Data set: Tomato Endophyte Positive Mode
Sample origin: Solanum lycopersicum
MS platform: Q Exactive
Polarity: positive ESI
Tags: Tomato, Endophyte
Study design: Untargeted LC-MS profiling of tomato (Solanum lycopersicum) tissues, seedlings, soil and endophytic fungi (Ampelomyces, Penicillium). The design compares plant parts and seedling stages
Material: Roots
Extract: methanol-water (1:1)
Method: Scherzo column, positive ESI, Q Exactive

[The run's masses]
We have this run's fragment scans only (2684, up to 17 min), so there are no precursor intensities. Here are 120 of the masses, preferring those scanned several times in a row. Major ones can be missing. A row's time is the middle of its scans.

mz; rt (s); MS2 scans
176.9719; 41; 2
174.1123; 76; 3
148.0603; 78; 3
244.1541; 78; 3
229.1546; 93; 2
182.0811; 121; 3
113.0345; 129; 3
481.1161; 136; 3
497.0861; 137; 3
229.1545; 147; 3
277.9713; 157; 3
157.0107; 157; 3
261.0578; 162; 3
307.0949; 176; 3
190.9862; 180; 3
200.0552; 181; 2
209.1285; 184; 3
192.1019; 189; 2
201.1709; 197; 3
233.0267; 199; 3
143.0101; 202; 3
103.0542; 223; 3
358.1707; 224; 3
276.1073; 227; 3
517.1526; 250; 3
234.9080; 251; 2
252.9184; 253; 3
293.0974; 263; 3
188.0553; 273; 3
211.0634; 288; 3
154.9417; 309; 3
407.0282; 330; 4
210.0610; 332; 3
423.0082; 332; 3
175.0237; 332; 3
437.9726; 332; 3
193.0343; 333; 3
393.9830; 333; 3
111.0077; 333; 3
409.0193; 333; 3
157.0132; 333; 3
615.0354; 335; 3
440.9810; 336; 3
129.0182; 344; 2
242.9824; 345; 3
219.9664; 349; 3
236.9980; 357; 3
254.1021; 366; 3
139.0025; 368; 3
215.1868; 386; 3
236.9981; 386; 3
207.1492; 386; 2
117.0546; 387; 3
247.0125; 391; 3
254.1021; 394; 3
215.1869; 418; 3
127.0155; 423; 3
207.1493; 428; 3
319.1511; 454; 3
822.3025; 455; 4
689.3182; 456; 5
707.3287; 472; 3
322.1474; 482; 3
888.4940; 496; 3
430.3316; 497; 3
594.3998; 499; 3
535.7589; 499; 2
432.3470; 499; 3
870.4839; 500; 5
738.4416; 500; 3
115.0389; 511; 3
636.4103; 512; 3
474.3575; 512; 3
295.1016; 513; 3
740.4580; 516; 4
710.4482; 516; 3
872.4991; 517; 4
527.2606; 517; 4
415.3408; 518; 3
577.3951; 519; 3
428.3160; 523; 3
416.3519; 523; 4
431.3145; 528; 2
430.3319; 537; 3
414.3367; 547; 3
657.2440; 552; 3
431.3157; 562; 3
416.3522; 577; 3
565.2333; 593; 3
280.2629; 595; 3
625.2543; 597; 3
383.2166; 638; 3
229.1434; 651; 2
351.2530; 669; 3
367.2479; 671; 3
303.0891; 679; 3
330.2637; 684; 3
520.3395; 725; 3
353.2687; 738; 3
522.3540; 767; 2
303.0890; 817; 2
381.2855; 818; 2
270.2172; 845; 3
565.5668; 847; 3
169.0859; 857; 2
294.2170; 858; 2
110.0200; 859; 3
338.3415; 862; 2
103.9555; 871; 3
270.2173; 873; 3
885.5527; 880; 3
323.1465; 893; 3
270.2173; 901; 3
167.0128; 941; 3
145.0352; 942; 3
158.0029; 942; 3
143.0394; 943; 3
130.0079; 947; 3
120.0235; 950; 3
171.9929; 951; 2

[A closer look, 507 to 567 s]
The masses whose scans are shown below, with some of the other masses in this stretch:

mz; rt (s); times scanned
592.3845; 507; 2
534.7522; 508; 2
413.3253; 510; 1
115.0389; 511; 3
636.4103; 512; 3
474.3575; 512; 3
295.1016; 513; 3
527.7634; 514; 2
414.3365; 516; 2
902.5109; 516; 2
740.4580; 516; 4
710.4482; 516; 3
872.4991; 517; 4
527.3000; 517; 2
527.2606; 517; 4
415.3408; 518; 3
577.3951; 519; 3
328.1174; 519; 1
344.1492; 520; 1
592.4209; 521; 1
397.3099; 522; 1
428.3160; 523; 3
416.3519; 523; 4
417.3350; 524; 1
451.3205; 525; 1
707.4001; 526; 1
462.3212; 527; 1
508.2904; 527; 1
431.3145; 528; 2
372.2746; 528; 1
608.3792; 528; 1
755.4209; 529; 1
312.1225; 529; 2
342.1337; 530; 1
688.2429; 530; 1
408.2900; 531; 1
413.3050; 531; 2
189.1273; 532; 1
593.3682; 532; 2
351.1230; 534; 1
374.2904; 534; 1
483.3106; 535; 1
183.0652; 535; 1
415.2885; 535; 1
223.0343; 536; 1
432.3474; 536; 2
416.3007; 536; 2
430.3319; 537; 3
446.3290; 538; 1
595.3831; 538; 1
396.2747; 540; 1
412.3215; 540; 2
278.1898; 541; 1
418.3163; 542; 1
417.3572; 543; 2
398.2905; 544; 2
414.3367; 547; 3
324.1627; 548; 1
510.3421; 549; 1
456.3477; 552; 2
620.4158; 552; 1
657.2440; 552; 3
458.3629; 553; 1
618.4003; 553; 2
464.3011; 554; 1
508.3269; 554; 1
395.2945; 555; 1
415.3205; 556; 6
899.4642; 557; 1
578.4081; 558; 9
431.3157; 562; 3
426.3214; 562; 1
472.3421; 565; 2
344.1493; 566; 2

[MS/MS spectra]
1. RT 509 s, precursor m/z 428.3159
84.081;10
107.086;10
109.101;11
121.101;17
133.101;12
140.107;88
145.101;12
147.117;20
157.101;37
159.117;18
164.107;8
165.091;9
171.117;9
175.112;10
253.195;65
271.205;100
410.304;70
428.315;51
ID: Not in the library, but it fragments like Solasodine (CC1CCC2(NC1)OC1CC3C4CC=C5CC(O)CCC5(C)C4CCC3(C)C1C2C) offset by +13.9793 = +O -H2. So [M+H]+ of C27H41NO3. Suggests CH2 oxidized to a carbonyl. The scaffold is a hypothesis.
Annotated peaks: m/z 107.086 C8H11+; m/z 109.101 C8H13+; m/z 121.101 C9H13+; m/z 133.101 C10H13+; m/z 140.107 C8H14NO+; m/z 145.101 C11H13+; m/z 147.117 C11H15+; m/z 157.101 C12H13+; m/z 159.117 C12H15+; m/z 164.107 C10H14NO+; m/z 165.091 C10H13O2+; m/z 171.117 C13H15+; m/z 175.112 C12H15O+; m/z 253.195 C19H25+; m/z 271.205 C19H27O+; m/z 410.304 C27H40NO2+ (H2O lost); m/z 428.315 C27H42NO3+ (precursor)

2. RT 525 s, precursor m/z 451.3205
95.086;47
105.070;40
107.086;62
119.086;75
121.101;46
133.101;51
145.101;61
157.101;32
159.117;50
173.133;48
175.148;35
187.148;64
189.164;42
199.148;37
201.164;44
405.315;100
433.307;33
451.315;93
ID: [M+H]+, C30H42O3, C1(=O)OC(C=C(C)C)C=C1C1CCC2(C)C3=CCC4C(C)(C)C(=O)CCC4(C)C3CCC12C, Dysolenticin B [level 2].
Annotated peaks: m/z 107.086 C8H11+; m/z 119.086 C9H11+; m/z 121.101 C9H13+; m/z 133.101 C10H13+; m/z 145.101 C11H13+; m/z 157.101 C12H13+; m/z 159.117 C12H15+; m/z 173.133 C13H17+; m/z 175.148 C13H19+; m/z 187.148 C14H19+; m/z 189.164 C14H21+; m/z 199.148 C15H19+; m/z 201.164 C15H21+; m/z 405.315 C29H41O+ (CH2O2 lost); m/z 451.315 C30H43O3+ (precursor)

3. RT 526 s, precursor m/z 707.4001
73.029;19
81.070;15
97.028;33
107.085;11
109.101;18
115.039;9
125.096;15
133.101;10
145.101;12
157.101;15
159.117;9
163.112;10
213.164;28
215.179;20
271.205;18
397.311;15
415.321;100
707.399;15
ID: Composition C38H59O12+; not identified further.
Annotated peaks: m/z 73.029 C3H5O2+; m/z 81.070 C6H9+; m/z 97.028 C5H5O2+; m/z 107.085 C8H11+; m/z 109.101 C8H13+; m/z 115.039 C5H7O3+; m/z 125.096 C8H13O+; m/z 133.101 C10H13+; m/z 145.101 C11H13+; m/z 157.101 C12H13+; m/z 159.117 C12H15+; m/z 163.112 C11H15O+; m/z 213.164 C16H21+; m/z 215.179 C16H23+; m/z 271.205 C19H27O+; m/z 397.311 C27H41O2+; m/z 415.321 C27H43O3+; m/z 707.399 C38H59O12+ (precursor)

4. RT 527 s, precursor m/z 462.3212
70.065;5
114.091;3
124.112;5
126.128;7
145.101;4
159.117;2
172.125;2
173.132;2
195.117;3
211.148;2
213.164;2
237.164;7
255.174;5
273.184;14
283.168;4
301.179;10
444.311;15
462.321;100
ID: Composition C27H44NO5+; not identified further. Class: Steroids and steroid derivatives.
Annotated peaks: m/z 70.065 C4H8N+; m/z 114.091 C6H12NO+; m/z 124.112 C8H14N+; m/z 126.128 C8H16N+; m/z 145.101 C11H13+; m/z 159.117 C12H15+; m/z 172.125 C13H16+•; m/z 173.132 C13H17+; m/z 195.117 C15H15+; m/z 211.148 C16H19+; m/z 213.164 C16H21+; m/z 237.164 C18H21+; m/z 255.174 C18H23O+; m/z 273.184 C18H25O2+; m/z 301.179 C19H25O3+; m/z 444.311 C27H42NO4+ (H2O lost); m/z 462.321 C27H44NO5+ (precursor)

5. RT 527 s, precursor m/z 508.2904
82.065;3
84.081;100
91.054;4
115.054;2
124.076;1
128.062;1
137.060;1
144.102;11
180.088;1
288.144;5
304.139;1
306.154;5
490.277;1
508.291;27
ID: Level 4: C27H42NO8+.
Annotated peaks: m/z 84.081 C5H10N+; m/z 144.102 C7H14NO2+; m/z 288.144 C13H22NO6+; m/z 306.154 C13H24NO7+; m/z 508.291 C27H42NO8+ (precursor)

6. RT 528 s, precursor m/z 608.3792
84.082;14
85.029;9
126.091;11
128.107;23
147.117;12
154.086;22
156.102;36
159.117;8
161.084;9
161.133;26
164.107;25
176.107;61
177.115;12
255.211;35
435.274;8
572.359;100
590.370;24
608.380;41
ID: Composition C33H54NO9+; not identified further. Class: Steroids and steroid derivatives.
Annotated peaks: m/z 126.091 C7H12NO+; m/z 128.107 C7H14NO+; m/z 147.117 C11H15+; m/z 154.086 C8H12NO2+; m/z 156.102 C8H14NO2+; m/z 159.117 C12H15+; m/z 161.133 C12H17+; m/z 164.107 C10H14NO+; m/z 176.107 C11H14NO+; m/z 255.211 C19H27+; m/z 435.274 C25H39O6+; m/z 572.359 C33H50NO7+ (2 H2O lost); m/z 590.370 C33H52NO8+ (H2O lost); m/z 608.380 C33H54NO9+ (precursor)

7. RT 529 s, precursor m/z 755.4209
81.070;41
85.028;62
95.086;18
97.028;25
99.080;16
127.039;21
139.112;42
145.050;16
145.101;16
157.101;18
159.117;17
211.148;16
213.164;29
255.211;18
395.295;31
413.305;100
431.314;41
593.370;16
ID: Composition C39H63O14+; not identified further.
Candidates for C39H62O14 [M+H]+, with the chance of each: 0.21 CC(CCC(=O)C(C)C1C(=O)CC2C3CC=C4CC(OC5OC(CO)C(O)C(O)C5O)CCC4(C)C3CCC21C)COC1OC(CO)C(O)C(O)C1O; 0.04 CC1CCC2(OC1)OC1CC3C4CC=C5CC(OC6OC(CO)C(OC7OC(CO)C(O)C(O)C7O)C(O)C6O)CCC5(C)C4CCC3(C)C1(O)C2C; 0.03 Pamaqueside, CC1CCC2(OC1)OC1CC3C4CCC5CC(OC6OC(CO)C(OC7OC(CO)C(O)C(O)C7O)C(O)C6O)CCC5(C)C4C(=O)CC3(C)C1C2C; 0.72 not listed
Annotated peaks: m/z 81.070 C6H9+; m/z 85.028 C4H5O2+; m/z 95.086 C7H11+; m/z 97.028 C5H5O2+; m/z 99.080 C6H11O+; m/z 127.039 C6H7O3+; m/z 139.112 C9H15O+; m/z 145.050 C6H9O4+; m/z 145.101 C11H13+; m/z 157.101 C12H13+; m/z 159.117 C12H15+; m/z 211.148 C16H19+; m/z 213.164 C16H21+; m/z 255.211 C19H27+; m/z 395.295 C27H39O2+; m/z 413.305 C27H41O3+; m/z 431.314 C27H43O4+; m/z 593.370 C33H53O9+

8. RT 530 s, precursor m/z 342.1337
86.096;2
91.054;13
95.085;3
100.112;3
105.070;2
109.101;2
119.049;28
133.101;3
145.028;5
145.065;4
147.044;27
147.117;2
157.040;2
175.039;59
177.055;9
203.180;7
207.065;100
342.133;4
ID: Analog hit: N-trans-Feruloyloctopamine | COc1cc(C=CC(=O)NCC(O)c2ccc(O)cc2)ccc1O | [M+H-H2O]+ | delta +30.0106 | +CH2O. That gives C19H20NO5+. The link is tentative.
Annotated peaks: m/z 91.054 C7H7+; m/z 119.049 C8H7O+; m/z 145.028 C9H5O2+; m/z 145.065 C10H9O+; m/z 147.044 C9H7O2+; m/z 175.039 C10H7O3+; m/z 177.055 C10H9O3+; m/z 207.065 C11H11O4+; m/z 342.133 C19H20NO5+ (precursor)

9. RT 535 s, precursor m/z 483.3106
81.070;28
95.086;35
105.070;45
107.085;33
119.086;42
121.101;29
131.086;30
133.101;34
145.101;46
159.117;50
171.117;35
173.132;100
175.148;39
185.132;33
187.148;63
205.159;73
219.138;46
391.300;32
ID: Composition C30H43O5+; not identified further.
Annotated peaks: m/z 81.070 C6H9+; m/z 95.086 C7H11+; m/z 105.070 C8H9+; m/z 107.085 C8H11+; m/z 119.086 C9H11+; m/z 121.101 C9H13+; m/z 131.086 C10H11+; m/z 133.101 C10H13+; m/z 145.101 C11H13+; m/z 159.117 C12H15+; m/z 171.117 C13H15+; m/z 173.132 C13H17+; m/z 175.148 C13H19+; m/z 185.132 C14H17+; m/z 187.148 C14H19+; m/z 205.159 C14H21O+; m/z 219.138 C14H19O2+; m/z 391.300 C28H39O+ (C2H4O4 lost)

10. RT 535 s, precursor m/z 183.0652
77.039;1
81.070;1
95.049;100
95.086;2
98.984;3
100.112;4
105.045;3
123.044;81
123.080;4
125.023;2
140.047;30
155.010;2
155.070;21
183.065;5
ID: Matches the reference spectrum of Syringaldehyde. Formula C9H10O4, ion [M+H]+, structure COc1cc(C=O)cc(OC)c1O.
Annotated peaks: m/z 77.039 C6H5+ phenyl; m/z 95.049 C6H7O+ (C3H4O3 lost); m/z 123.044 C7H7O2+ (C2H4O2 lost); m/z 125.023 C6H5O3+ (C3H6O lost); m/z 140.047 C7H8O3+•; m/z 155.070 C8H11O3+ (CO lost); m/z 183.065 C9H11O4+ (precursor)

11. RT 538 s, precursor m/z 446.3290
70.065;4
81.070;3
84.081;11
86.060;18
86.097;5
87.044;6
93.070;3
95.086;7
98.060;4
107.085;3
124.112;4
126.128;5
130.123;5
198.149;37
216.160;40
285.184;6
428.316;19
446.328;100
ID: By mass alone: 130.123 C7H16NO+, 126.128 C8H16N+, 124.112 C8H14N+, 107.085 C8H11+, 98.060 C5H8NO+, 95.086 C7H11+, 93.070 C7H9+, 87.044 C4H7O2+, 86.097 C5H12N+, 86.060 C4H8NO+, 84.081 C5H10N+, 81.070 C6H9+, 70.065 C4H8N+. Often a marker: 84.081 (lysine or pipecolate immonium); isomers are possible.

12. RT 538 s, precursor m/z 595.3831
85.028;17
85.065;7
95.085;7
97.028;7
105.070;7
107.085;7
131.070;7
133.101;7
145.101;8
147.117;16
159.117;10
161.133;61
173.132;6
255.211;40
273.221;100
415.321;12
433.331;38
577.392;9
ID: Ion C33H55O9+, likely [M+H]+ of C33H54O9; structure open. Class: Steroids and steroid derivatives.
Annotated peaks: m/z 85.028 C4H5O2+; m/z 85.065 C5H9O+; m/z 95.085 C7H11+; m/z 97.028 C5H5O2+; m/z 105.070 C8H9+; m/z 107.085 C8H11+; m/z 131.070 C6H11O3+; m/z 133.101 C10H13+; m/z 145.101 C11H13+; m/z 147.117 C11H15+; m/z 159.117 C12H15+; m/z 161.133 C12H17+; m/z 173.132 C13H17+; m/z 255.211 C19H27+; m/z 273.221 C19H29O+; m/z 415.321 C27H43O3+; m/z 433.331 C27H45O4+

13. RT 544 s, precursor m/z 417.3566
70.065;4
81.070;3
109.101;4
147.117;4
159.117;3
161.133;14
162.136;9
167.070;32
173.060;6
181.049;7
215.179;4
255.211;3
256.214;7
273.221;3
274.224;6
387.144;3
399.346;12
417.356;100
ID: Level 4: C24H48O5 | [M+H]+.
Annotated peaks: m/z 81.070 C6H9+; m/z 109.101 C8H13+; m/z 147.117 C11H15+; m/z 159.117 C12H15+; m/z 161.133 C12H17+; m/z 215.179 C16H23+; m/z 399.346 C24H47O4+ (H2O lost); m/z 417.356 C24H49O5+ (precursor)

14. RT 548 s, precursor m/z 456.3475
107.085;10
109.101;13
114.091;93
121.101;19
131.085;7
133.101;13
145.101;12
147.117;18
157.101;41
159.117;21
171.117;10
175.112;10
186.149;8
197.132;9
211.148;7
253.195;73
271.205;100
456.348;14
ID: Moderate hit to N-Acetylsolasodine, C1CC2(OC3CC4C5CC=C6CC(O)CCC6(C)C5CCC4(C)C3C2C)N(C(C)=O)CC1C; C29H45NO3 as [M+H]+. The formula is firmer than the structure. Ambiguous: O-Acetylsolasodine (CC(=O)OC1CCC2(C)C(=CCC3C2CCC2(C)C3CC3OC4(CCC(C)CN4)C(C)C32)C1) fits too.
Annotated peaks: m/z 107.085 C8H11+; m/z 109.101 C8H13+; m/z 114.091 C6H12NO+; m/z 131.085 C10H11+; m/z 145.101 C11H13+; m/z 157.101 C12H13+; m/z 159.117 C12H15+; m/z 171.117 C13H15+; m/z 175.112 C12H15O+; m/z 186.149 C10H20NO2+; m/z 211.148 C16H19+; m/z 253.195 C19H25+; m/z 271.205 C19H27O+; m/z 456.348 C29H46NO3+ (precursor)

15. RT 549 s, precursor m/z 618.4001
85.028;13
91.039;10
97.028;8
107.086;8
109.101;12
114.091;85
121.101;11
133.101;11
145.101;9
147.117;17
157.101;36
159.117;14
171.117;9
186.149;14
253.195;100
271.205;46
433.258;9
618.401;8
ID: Ion C35H56NO8+, likely [M+H]+ of C35H55NO8; structure open.
Candidates for C35H55NO8 [M+H]+, with the chance of each: 0.21 CC(=O)N1CC(C)CCC12OC1CC3C4CC=C5CC(OC6OC(CO)C(O)C(O)C6O)CCC5(C)C4CCC3(C)C1C2C (in silico); 0.79 not listed
Annotated peaks: m/z 85.028 C4H5O2+; m/z 91.039 C3H7O3+; m/z 97.028 C5H5O2+; m/z 107.086 C8H11+; m/z 109.101 C8H13+; m/z 114.091 C6H12NO+; m/z 121.101 C9H13+; m/z 133.101 C10H13+; m/z 145.101 C11H13+; m/z 147.117 C11H15+; m/z 157.101 C12H13+; m/z 159.117 C12H15+; m/z 171.117 C13H15+; m/z 186.149 C10H20NO2+; m/z 253.195 C19H25+; m/z 271.205 C19H27O+; m/z 433.258 C25H37O6+; m/z 618.401 C35H56NO8+ (precursor)

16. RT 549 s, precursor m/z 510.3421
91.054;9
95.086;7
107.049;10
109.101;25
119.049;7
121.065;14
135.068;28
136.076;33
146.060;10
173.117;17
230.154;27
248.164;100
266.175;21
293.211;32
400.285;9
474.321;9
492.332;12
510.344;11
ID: Composition C28H48NO7+; not identified further.
Annotated peaks: m/z 91.054 C7H7+; m/z 95.086 C7H11+; m/z 107.049 C7H7O+; m/z 109.101 C8H13+; m/z 119.049 C8H7O+; m/z 121.065 C8H9O+; m/z 135.068 C8H9NO+•; m/z 136.076 C8H10NO+; m/z 146.060 C9H8NO+; m/z 173.117 C9H17O3+; m/z 230.154 C15H20NO+; m/z 248.164 C15H22NO2+; m/z 266.175 C15H24NO3+; m/z 293.211 C18H29O3+; m/z 400.285 C25H38NO3+; m/z 474.321 C28H44NO5+ (2 H2O lost); m/z 492.332 C28H46NO6+ (H2O lost); m/z 510.344 C28H48NO7+ (precursor)

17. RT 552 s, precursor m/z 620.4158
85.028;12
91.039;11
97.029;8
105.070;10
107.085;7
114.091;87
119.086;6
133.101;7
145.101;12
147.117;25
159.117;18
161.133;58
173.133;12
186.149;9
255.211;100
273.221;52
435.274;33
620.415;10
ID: Ion C35H58NO8+, likely [M+H]+ of C35H57NO8; structure open.
Candidates for C35H57NO8 [M+H]+, with the chance of each: 0.18 CC(=O)N1CC(C)CCC12OC1CC3C4CCC5CC(OC6OC(CO)C(O)C(O)C6O)CCC5(C)C4CCC3(C)C1C2C (in silico); 0.82 not listed
Annotated peaks: m/z 85.028 C4H5O2+; m/z 91.039 C3H7O3+; m/z 97.029 C5H5O2+; m/z 105.070 C8H9+; m/z 107.085 C8H11+; m/z 114.091 C6H12NO+; m/z 119.086 C9H11+; m/z 133.101 C10H13+; m/z 145.101 C11H13+; m/z 147.117 C11H15+; m/z 159.117 C12H15+; m/z 161.133 C12H17+; m/z 173.133 C13H17+; m/z 186.149 C10H20NO2+; m/z 255.211 C19H27+; m/z 273.221 C19H29O+; m/z 435.274 C25H39O6+; m/z 620.415 C35H58NO8+ (precursor)

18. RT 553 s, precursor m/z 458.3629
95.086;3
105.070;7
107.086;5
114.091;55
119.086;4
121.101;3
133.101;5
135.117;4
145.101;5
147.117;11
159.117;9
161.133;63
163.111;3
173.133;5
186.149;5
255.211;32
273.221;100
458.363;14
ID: Ion C29H48NO3+, likely [M+H]+ of C29H47NO3; structure open. Class: Steroids and steroid derivatives.
Candidates for C29H47NO3 [M+H]+, with the chance of each: 0.53 CC(=O)N1CC(C)CCC12OC1CC3C4CCC5CC(O)CCC5(C)C4CCC3(C)C1C2C; 0.07 CC(=O)NCC(C)CCC1=C(C)C2C(CC3C4CCC5CC(O)CCC5(C)C4CCC32C)O1; 0.06 CC(=O)OC1CCC2(C)C(CCC3C2CCC2(C)C3CC3OC4(CCC(C)CN4)C(C)C32)C1; 0.34 not listed
Annotated peaks: m/z 105.070 C8H9+; m/z 107.086 C8H11+; m/z 114.091 C6H12NO+; m/z 133.101 C10H13+; m/z 145.101 C11H13+; m/z 147.117 C11H15+; m/z 159.117 C12H15+; m/z 161.133 C12H17+; m/z 173.133 C13H17+; m/z 186.149 C10H20NO2+; m/z 255.211 C19H27+; m/z 273.221 C19H29O+; m/z 458.363 C29H48NO3+ (precursor)

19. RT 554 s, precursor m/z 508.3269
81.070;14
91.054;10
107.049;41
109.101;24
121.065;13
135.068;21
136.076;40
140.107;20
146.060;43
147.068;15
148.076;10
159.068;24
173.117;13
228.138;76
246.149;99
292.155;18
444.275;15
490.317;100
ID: Ion formula probably C28H46NO7+.
Annotated peaks: m/z 81.070 C6H9+; m/z 91.054 C7H7+; m/z 107.049 C7H7O+; m/z 109.101 C8H13+; m/z 121.065 C8H9O+; m/z 135.068 C8H9NO+•; m/z 136.076 C8H10NO+; m/z 140.107 C8H14NO+; m/z 146.060 C9H8NO+; m/z 147.068 C9H9NO+•; m/z 148.076 C9H10NO+; m/z 159.068 C10H9NO+•; m/z 173.117 C9H17O3+; m/z 228.138 C15H18NO+; m/z 246.149 C15H20NO2+; m/z 292.155 C16H22NO4+; m/z 444.275 C26H38NO5+; m/z 490.317 C28H44NO6+ (H2O lost)

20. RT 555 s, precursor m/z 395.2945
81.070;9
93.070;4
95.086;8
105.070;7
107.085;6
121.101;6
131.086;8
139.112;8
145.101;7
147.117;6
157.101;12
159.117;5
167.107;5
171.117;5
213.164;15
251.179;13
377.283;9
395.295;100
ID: Composition C27H39O2+; not identified further. May be an in-source fragment.
Annotated peaks: m/z 81.070 C6H9+; m/z 93.070 C7H9+; m/z 95.086 C7H11+; m/z 105.070 C8H9+; m/z 107.085 C8H11+; m/z 121.101 C9H13+; m/z 131.086 C10H11+; m/z 139.112 C9H15O+; m/z 145.101 C11H13+; m/z 147.117 C11H15+; m/z 157.101 C12H13+; m/z 159.117 C12H15+; m/z 167.107 C10H15O2+; m/z 171.117 C13H15+; m/z 213.164 C16H21+; m/z 251.179 C19H23+; m/z 377.283 C27H37O+ (H2O lost); m/z 395.295 C27H39O2+ (precursor)

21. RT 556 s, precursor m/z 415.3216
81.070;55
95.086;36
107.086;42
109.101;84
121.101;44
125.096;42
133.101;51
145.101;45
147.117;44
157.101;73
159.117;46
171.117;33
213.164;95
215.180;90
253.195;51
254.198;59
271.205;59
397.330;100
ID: By mass alone: 171.117 C13H15+, 159.117 C12H15+, 157.101 C12H13+, 147.117 C11H15+, 145.101 C11H13+, 133.101 C10H13+, 125.096 C8H13O+, 121.101 C9H13+, 109.101 C8H13+, 107.086 C8H11+, 95.086 C7H11+, 81.070 C6H9+.

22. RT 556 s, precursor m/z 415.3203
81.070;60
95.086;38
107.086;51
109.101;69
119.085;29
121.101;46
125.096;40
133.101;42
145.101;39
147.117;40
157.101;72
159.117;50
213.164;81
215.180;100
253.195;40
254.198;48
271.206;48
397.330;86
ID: By mass alone: 159.117 C12H15+, 157.101 C12H13+, 147.117 C11H15+, 145.101 C11H13+, 133.101 C10H13+, 125.096 C8H13O+, 121.101 C9H13+, 119.085 C9H11+, 109.101 C8H13+, 107.086 C8H11+, 95.086 C7H11+, 81.070 C6H9+.

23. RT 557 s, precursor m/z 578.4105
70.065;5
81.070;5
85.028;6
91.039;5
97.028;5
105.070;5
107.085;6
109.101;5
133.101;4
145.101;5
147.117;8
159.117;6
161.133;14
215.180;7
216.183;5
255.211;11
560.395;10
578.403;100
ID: By mass alone: 161.133 C12H17+, 159.117 C12H15+, 147.117 C11H15+, 145.101 C11H13+, 133.101 C10H13+, 109.101 C8H13+, 107.085 C8H11+, 105.070 C8H9+, 97.028 C5H5O2+, 91.039 C3H7O3+, 85.028 C4H5O2+, 81.070 C6H9+, 70.065 C4H8N+. Often a marker: 70.065 (proline immonium); isomers are possible.

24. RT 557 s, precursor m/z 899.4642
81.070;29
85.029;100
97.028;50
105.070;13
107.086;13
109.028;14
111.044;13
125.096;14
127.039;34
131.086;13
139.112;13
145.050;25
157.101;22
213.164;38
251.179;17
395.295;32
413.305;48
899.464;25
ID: Composition C45H71O18+; not identified further.
Annotated peaks: m/z 81.070 C6H9+; m/z 85.029 C4H5O2+; m/z 97.028 C5H5O2+; m/z 105.070 C8H9+; m/z 107.086 C8H11+; m/z 109.028 C6H5O2+; m/z 111.044 C6H7O2+; m/z 125.096 C8H13O+; m/z 127.039 C6H7O3+; m/z 131.086 C10H11+; m/z 139.112 C9H15O+; m/z 145.050 C6H9O4+; m/z 157.101 C12H13+; m/z 213.164 C16H21+; m/z 251.179 C19H23+; m/z 395.295 C27H39O2+; m/z 413.305 C27H41O3+; m/z 899.464 C45H71O18+ (precursor)

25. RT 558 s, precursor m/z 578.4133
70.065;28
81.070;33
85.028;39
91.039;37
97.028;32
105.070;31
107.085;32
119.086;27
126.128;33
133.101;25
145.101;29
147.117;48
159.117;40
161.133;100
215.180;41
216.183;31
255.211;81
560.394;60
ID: By mass alone: 161.133 C12H17+, 159.117 C12H15+, 147.117 C11H15+, 145.101 C11H13+, 133.101 C10H13+, 126.128 C8H16N+, 119.086 C9H11+, 107.085 C8H11+, 105.070 C8H9+, 97.028 C5H5O2+, 91.039 C3H7O3+, 85.028 C4H5O2+, 81.070 C6H9+, 70.065 C4H8N+. Often a marker: 70.065 (proline immonium); isomers are possible.

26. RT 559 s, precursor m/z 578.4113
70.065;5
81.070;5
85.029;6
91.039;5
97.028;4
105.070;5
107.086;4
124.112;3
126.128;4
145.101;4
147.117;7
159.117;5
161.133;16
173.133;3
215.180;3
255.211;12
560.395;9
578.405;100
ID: By mass alone: 173.133 C13H17+, 161.133 C12H17+, 159.117 C12H15+, 147.117 C11H15+, 145.101 C11H13+, 126.128 C8H16N+, 124.112 C8H14N+, 107.086 C8H11+, 105.070 C8H9+, 97.028 C5H5O2+, 91.039 C3H7O3+, 85.029 C4H5O2+, 81.070 C6H9+, 70.065 C4H8N+. Often a marker: 70.065 (proline immonium); isomers are possible.

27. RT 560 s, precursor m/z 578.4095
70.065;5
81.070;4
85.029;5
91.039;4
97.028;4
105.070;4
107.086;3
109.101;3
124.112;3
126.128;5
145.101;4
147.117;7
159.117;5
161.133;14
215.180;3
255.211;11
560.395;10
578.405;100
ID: By mass alone: 161.133 C12H17+, 159.117 C12H15+, 147.117 C11H15+, 145.101 C11H13+, 126.128 C8H16N+, 124.112 C8H14N+, 109.101 C8H13+, 107.086 C8H11+, 105.070 C8H9+, 97.028 C5H5O2+, 91.039 C3H7O3+, 85.029 C4H5O2+, 81.070 C6H9+, 70.065 C4H8N+. Often a marker: 70.065 (proline immonium); isomers are possible.

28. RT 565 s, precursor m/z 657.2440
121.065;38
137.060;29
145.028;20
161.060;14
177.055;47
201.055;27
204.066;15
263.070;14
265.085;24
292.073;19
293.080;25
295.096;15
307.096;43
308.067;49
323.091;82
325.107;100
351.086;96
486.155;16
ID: Ion formula probably C36H37N2O10+.
Annotated peaks: m/z 121.065 C8H9O+; m/z 137.060 C8H9O2+; m/z 145.028 C9H5O2+; m/z 161.060 C10H9O2+; m/z 177.055 C10H9O3+; m/z 201.055 C12H9O3+; m/z 204.066 C11H10NO3+; m/z 263.070 C17H11O3+; m/z 265.085 C17H13O3+; m/z 292.073 C18H12O4+•; m/z 293.080 C18H13O4+; m/z 295.096 C18H15O4+; m/z 307.096 C19H15O4+; m/z 308.067 C18H12O5+•; m/z 323.091 C19H15O5+; m/z 325.107 C19H17O5+; m/z 351.086 C20H15O6+; m/z 486.155 C28H24NO7+

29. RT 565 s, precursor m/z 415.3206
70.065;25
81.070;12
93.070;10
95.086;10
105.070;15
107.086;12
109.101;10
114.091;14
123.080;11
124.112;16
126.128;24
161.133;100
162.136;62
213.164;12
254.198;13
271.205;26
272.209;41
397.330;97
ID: By mass alone: 161.133 C12H17+, 126.128 C8H16N+, 124.112 C8H14N+, 123.080 C8H11O+, 114.091 C6H12NO+, 109.101 C8H13+, 107.086 C8H11+, 105.070 C8H9+, 95.086 C7H11+, 93.070 C7H9+, 81.070 C6H9+, 70.065 C4H8N+. Often a marker: 70.065 (proline immonium); isomers are possible.

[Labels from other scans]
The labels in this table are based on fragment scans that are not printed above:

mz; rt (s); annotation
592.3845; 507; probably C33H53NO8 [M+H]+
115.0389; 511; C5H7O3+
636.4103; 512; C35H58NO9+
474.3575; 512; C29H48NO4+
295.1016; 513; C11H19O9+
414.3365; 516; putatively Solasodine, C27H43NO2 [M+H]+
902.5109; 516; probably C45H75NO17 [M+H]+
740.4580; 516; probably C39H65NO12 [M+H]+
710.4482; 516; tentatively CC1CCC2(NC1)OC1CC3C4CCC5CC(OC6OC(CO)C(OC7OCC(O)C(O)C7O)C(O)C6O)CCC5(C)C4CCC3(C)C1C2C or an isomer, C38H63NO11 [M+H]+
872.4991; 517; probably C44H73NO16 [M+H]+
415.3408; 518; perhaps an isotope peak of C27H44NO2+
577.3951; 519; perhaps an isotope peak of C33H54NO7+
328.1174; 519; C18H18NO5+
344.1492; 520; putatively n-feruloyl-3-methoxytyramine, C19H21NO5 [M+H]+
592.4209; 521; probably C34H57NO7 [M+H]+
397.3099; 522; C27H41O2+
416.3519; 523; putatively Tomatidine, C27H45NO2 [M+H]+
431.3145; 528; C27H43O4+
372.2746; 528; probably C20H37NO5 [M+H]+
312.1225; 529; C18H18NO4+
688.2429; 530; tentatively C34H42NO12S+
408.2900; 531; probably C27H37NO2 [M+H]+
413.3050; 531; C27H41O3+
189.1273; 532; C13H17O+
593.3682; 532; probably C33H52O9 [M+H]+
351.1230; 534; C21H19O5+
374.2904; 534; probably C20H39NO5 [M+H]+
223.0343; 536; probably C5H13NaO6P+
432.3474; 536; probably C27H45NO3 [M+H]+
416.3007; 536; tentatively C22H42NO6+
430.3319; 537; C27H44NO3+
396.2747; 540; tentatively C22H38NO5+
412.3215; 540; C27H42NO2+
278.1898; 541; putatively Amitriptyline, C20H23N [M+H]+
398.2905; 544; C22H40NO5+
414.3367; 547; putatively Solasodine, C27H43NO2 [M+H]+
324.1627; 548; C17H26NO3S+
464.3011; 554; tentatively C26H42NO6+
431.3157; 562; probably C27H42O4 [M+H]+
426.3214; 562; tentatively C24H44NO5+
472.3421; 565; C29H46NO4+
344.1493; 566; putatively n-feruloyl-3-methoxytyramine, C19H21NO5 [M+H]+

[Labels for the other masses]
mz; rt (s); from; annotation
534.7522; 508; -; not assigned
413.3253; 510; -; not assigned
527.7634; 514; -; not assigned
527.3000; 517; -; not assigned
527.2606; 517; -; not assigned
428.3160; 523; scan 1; probably C27H41NO3 [M+H]+
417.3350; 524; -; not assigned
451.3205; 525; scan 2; putatively Dysolenticin B, C30H42O3 [M+H]+
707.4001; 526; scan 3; C38H59O12+
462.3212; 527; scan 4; C27H44NO5+
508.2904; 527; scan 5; C27H42NO8+
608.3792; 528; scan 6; C33H54NO9+
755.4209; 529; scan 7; C39H63O14+
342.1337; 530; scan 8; C19H20NO5+
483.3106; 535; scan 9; C30H43O5+
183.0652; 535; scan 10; putatively Syringaldehyde, C9H10O4 [M+H]+
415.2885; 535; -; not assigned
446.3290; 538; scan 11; not assigned
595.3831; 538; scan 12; probably C33H54O9 [M+H]+
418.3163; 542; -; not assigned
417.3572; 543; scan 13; probably C24H48O5 [M+H]+
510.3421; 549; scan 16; C28H48NO7+
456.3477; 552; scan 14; tentatively N-Acetylsolasodine or an isomer, C29H45NO3 [M+H]+
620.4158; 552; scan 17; probably C35H57NO8 [M+H]+
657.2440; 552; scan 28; tentatively C36H37N2O10+
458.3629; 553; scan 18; probably C29H47NO3 [M+H]+
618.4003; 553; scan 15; probably C35H55NO8 [M+H]+
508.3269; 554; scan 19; tentatively C28H46NO7+
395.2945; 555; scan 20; C27H39O2+
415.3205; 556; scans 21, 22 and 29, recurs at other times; not assigned (perhaps background, or a peak's tail)
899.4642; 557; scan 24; C45H71O18+
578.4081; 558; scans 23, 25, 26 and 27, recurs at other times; not assigned (perhaps background, or a peak's tail)